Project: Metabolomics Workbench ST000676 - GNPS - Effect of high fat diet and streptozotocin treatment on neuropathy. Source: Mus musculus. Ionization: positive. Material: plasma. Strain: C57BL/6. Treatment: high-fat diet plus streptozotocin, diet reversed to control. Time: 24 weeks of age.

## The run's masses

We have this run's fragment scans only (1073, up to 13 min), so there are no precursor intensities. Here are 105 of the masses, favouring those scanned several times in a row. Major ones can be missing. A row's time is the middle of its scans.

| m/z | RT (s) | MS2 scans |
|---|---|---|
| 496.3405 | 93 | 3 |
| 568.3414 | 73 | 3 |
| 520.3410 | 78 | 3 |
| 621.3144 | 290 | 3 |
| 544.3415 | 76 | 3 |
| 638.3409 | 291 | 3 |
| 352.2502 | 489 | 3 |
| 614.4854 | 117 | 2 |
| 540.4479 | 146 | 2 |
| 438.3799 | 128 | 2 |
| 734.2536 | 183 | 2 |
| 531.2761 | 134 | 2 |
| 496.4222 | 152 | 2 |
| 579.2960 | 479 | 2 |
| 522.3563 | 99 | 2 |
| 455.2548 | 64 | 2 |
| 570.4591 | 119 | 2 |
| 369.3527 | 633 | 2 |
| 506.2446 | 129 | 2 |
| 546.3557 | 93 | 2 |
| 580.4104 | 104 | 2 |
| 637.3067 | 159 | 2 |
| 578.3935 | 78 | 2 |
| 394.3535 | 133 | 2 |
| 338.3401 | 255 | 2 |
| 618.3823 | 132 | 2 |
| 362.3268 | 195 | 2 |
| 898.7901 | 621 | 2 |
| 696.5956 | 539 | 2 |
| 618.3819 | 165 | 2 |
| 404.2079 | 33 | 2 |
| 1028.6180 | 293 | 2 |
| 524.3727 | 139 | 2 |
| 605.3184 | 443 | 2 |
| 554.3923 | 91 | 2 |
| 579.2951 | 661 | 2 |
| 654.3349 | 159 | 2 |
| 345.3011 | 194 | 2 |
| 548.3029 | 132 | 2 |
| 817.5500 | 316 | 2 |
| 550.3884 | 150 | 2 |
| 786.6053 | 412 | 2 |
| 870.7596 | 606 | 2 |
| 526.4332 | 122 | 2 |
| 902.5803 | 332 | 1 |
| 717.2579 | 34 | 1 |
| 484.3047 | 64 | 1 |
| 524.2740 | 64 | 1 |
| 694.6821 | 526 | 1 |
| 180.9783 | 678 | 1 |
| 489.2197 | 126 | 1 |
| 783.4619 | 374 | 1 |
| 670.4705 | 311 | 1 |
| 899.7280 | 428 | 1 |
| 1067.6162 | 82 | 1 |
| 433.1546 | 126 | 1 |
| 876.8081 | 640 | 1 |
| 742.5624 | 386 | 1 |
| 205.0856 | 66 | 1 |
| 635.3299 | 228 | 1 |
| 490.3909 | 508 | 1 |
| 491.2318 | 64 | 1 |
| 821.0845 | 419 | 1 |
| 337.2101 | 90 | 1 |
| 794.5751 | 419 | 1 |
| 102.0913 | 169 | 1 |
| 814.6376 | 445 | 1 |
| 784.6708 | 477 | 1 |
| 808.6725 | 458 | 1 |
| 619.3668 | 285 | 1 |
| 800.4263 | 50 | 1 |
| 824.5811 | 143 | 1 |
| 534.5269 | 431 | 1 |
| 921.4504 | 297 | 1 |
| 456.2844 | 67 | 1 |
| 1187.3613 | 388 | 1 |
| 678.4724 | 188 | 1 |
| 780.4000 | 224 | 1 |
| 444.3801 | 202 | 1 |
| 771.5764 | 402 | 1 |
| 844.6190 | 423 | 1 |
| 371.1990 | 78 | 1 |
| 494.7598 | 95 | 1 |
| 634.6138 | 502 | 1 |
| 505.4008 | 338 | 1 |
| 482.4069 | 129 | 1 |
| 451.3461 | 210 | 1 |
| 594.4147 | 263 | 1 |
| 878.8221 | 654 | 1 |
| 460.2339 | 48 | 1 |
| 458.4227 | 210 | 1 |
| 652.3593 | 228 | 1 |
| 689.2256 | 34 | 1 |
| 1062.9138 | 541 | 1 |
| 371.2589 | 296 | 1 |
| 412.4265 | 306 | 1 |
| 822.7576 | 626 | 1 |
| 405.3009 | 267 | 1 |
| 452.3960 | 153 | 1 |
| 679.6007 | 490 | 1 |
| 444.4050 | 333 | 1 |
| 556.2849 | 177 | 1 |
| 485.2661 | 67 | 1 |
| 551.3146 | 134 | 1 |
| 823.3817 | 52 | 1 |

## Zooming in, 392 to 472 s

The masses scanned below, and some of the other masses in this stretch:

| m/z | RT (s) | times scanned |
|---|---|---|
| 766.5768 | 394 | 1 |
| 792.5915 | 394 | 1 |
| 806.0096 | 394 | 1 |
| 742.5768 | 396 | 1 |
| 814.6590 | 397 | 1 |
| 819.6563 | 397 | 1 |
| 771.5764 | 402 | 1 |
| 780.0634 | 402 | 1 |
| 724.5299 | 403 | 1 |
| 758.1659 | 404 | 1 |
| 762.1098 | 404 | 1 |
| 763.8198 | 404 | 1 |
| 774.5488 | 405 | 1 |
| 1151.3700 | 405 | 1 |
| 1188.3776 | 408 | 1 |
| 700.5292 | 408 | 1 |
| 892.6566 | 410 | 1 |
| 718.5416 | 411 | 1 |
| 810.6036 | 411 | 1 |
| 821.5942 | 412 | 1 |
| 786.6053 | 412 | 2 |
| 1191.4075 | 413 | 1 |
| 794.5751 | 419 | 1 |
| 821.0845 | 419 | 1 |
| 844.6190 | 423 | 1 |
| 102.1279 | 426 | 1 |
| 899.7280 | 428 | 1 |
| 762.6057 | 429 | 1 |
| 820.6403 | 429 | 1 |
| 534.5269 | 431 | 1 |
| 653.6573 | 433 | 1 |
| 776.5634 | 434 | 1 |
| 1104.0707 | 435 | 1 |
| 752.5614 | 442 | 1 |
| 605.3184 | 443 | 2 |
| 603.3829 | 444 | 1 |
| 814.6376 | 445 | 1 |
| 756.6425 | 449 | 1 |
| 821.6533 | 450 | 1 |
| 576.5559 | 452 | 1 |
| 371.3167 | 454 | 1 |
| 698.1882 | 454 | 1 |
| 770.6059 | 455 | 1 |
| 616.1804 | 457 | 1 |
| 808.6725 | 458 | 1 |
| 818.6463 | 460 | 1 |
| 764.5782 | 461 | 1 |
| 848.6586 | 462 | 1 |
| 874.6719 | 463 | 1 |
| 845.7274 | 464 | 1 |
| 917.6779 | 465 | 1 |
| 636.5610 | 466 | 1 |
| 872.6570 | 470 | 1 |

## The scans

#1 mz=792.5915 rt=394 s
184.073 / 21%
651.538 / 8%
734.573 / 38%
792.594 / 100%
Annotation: Tentative composition C46H83NO7P+.

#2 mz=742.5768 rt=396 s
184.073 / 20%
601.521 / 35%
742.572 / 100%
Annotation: Likely the lipid PC O-34:3 (C42H80NO7P, [M+H]+). (p = 0.73).
Peaks: 184.073 C5H15NO4P+ | 601.521 C39H69O4+ | 742.572 precursor

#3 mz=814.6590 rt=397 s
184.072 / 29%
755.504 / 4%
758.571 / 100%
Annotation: Tentative composition C48H89NNaO7+. Another ion of the same compound would help confirm this.

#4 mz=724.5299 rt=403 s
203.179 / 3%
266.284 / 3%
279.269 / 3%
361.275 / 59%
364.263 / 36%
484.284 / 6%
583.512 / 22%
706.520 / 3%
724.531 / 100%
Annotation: A weak lead: PE O-36:5, C41H74NO7P, [M+H]+. (p = 0.59).
Peaks: 203.179 C15H23+ | 266.284 C18H36N+ | 279.269 C19H35O+ | 484.284 C25H43NO6P+ | 583.512 C39H67O3+ (C2H8NO4P lost) | 706.520 C41H73NO6P+ (H2O lost) | 724.531 precursor

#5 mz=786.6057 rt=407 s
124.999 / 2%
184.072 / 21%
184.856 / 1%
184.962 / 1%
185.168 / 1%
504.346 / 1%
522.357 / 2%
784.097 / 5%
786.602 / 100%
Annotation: PC 36:2, C44H84NO8P, [M+H]+; phosphatidylcholine by its class-specific fragments.
Peaks: 124.999 C2H6O4P+ | 184.072 C5H15NO4P+ | 504.346 C26H51NO6P+ | 522.357 C26H53NO7P+ | 786.602 precursor

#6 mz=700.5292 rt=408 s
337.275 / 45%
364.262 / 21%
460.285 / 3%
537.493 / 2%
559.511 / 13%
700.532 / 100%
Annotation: A weak lead: PE O-34:3, C39H74NO7P, [M+H]+. (p = 0.58).
Peaks: 337.275 C21H37O3+ | 460.285 C23H43NO6P+ | 559.511 C37H67O3+ (C2H8NO4P lost) | 700.532 precursor

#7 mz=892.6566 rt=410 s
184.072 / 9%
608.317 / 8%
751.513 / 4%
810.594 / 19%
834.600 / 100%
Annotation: Tentative composition C48H94NO11S+. This scan alone may not settle the call.

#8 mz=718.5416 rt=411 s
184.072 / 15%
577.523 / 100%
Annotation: Tentative composition C39H77NO8P+. (p = 0.81).
Peaks: 184.072 C5H15NO4P+ | 577.523 C37H69O4+ (C2H8NO4P lost)

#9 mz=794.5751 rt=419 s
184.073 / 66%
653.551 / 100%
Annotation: Tentative composition C45H81NO8P+. (p = 0.82). Likely class: Glycerophospholipids.
Peaks: 184.073 C5H15NO4P+ | 653.551 C43H73O4+ (C2H8NO4P lost)

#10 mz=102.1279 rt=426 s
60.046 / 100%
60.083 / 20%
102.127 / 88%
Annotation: Tentative composition C6H16N+. Some main peaks are unassigned, so the spectrum may be mixed.

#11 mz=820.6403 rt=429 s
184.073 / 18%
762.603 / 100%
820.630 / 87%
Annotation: Likely the lipid HexCer 40:2;O3 (C46H87NO9, [M+Na]+). Another ion of the same compound would help confirm this. (p = 0.74)

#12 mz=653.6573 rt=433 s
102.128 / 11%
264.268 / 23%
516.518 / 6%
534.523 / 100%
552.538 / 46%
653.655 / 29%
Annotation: Formula candidates: C41H85N2O3+, score 0.27. By mass alone: 102.128 C6H16N+.

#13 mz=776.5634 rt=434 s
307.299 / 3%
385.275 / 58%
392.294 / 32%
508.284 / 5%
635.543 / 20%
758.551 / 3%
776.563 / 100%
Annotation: A weak lead: PE O-40:7, C45H78NO7P, [M+H]+. (p = 0.51).
Peaks: 307.299 C21H39O+ | 385.275 C25H37O3+ | 508.284 C27H43NO6P+ | 635.543 C43H71O3+ (C2H8NO4P lost) | 758.551 C45H77NO6P+ (H2O lost) | 776.563 precursor

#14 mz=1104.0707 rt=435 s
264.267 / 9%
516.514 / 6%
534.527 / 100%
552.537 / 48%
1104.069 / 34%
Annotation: Tentative composition C70H139N2O6+. Some main peaks are unassigned, so the spectrum may be mixed.

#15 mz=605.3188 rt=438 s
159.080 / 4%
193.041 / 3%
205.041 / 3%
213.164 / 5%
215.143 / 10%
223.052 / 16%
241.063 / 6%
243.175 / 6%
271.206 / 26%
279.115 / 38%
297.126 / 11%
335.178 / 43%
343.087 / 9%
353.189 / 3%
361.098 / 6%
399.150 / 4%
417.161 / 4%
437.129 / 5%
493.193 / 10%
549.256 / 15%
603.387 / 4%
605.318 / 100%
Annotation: [M+H]+ of C33H50O6P2. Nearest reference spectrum Bis (2,4-di-tert-butylphenyl) pentaerythritol diphosphite, CC(C)(C)c1ccc(OP2OCC3(CO2)COP(Oc2ccc(C(C)(C)C)cc2C(C)(C)C)OC3)c(C(C)(C)C)c1; the fit is partial, so an isomer is as likely.
Peaks: 159.080 C11H11O+ | 213.164 C16H21+ | 215.143 C15H19O+ | 243.175 C17H23O+ | 271.206 C19H27O+ | 335.178 C19H28O3P+ | 605.318 precursor

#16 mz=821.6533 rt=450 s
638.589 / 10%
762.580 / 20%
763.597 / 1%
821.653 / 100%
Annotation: Likely the lipid SM 41:2;O2 (C46H91N2O6P, [M+Na]+). (p = 0.88).
Peaks: 762.580 C43H82NNaO6P+ (C3H9N lost) | 763.597 C44H85NaO6P+ (C2H6N2 lost) | 821.653 precursor

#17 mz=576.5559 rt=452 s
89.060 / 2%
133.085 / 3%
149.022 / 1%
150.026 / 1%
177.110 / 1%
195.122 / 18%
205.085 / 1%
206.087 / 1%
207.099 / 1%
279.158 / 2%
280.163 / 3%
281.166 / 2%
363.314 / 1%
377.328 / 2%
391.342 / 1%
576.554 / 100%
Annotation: Tentative composition C34H74NO5+. (p = 0.58).
Peaks: 195.122 C8H19O5+ | 377.328 C21H45O5+ (C13H29N lost) | 391.342 C22H47O5+ (C12H27N lost) | 576.554 precursor
Ranked candidates for C34H70O5 [M+NH4]+: CCCCCCCCCCCCCCCCCCCCCCCCCCOCCOCCOCCOCCO (in silico) 0.16 | not listed 0.84

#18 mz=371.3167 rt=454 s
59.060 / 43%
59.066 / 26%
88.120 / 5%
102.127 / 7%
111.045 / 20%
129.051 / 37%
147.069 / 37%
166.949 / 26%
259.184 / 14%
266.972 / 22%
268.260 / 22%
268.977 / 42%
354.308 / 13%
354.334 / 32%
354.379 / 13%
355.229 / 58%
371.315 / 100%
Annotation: By mass alone: 102.127 C6H16N+, 59.060 C2H7N2+.

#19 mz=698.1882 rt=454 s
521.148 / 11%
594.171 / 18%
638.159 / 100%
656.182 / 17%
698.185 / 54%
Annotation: Formula candidates: C37H32NO13+, score 0.09. Precursor loses C2H4O2 to 638.159.

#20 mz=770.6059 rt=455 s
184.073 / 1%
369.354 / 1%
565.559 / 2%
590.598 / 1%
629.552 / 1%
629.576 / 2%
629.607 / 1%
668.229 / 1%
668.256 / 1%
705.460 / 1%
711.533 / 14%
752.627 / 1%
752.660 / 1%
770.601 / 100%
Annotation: A weak lead: PC O-34:0, C42H86NO7P, [M+Na]+. This scan alone may not settle the call. (p = 0.62).
Peaks: 369.354 C27H45+ | 565.559 C37H73O3+ | 711.533 C39H77NaO7P+ (C3H9N lost) | 770.601 precursor

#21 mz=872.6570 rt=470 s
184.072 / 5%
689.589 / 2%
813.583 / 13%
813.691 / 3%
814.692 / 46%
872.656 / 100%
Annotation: Composition C50H92NNaO7P+; not identified further.

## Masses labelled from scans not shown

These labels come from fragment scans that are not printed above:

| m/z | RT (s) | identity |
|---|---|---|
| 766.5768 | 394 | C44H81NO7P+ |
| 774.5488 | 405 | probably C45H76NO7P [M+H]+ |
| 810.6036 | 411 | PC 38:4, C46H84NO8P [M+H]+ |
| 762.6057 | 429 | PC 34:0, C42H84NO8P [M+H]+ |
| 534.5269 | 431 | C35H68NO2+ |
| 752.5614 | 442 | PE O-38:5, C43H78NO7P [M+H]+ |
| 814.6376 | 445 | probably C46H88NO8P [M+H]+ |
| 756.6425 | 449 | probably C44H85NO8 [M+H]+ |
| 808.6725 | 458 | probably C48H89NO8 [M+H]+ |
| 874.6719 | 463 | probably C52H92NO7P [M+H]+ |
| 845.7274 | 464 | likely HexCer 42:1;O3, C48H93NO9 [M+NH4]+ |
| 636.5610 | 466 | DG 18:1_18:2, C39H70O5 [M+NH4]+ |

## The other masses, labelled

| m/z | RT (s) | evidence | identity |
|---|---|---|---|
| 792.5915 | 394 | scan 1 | tentatively C46H83NO7P+ |
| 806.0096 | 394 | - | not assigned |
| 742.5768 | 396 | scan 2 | likely PC O-34:3, C42H80NO7P [M+H]+ |
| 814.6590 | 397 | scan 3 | tentatively C48H89NNaO7+ |
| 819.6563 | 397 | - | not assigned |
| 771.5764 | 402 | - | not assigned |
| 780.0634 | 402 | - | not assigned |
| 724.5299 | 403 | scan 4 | tentatively PE O-36:5, C41H74NO7P [M+H]+ |
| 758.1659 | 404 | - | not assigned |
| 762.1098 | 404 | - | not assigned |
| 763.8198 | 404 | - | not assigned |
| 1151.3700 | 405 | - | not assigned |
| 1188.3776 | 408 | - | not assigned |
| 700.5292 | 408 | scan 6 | tentatively PE O-34:3, C39H74NO7P [M+H]+ |
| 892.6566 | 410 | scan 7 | tentatively C48H94NO11S+ |
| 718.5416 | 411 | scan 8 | tentatively C39H77NO8P+ |
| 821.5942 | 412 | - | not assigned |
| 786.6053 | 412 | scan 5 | PC 36:2, C44H84NO8P [M+H]+ |
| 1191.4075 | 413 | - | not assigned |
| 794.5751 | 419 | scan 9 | tentatively C45H81NO8P+ |
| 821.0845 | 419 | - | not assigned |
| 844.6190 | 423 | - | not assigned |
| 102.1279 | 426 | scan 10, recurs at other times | tentatively C6H16N+ (the spectrum may be mixed) (perhaps background, or a peak's tail) |
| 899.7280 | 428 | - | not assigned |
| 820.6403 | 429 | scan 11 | likely HexCer 40:2;O3, C46H87NO9 [M+Na]+ |
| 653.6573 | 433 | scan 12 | not assigned |
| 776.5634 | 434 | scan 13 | tentatively PE O-40:7, C45H78NO7P [M+H]+ |
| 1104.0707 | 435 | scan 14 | tentatively C70H139N2O6+ (the spectrum may be mixed) |
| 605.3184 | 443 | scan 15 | tentatively Bis (2,4-di-tert-butylphenyl) pentaerythritol diphosphite or an isomer, C33H50O6P2 [M+H]+, usually a lab contaminant |
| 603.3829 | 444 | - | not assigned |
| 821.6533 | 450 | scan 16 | likely SM 41:2;O2, C46H91N2O6P [M+Na]+ |
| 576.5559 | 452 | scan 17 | tentatively C34H74NO5+ |
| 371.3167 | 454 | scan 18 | not assigned |
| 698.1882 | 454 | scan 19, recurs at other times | not assigned (perhaps background, or a peak's tail) |
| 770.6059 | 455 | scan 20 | tentatively PC O-34:0, C42H86NO7P [M+Na]+ |
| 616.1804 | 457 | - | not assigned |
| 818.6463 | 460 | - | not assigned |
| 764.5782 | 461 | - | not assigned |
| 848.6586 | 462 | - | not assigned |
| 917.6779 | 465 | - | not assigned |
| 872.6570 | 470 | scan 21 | probably C50H92NNaO7P+ |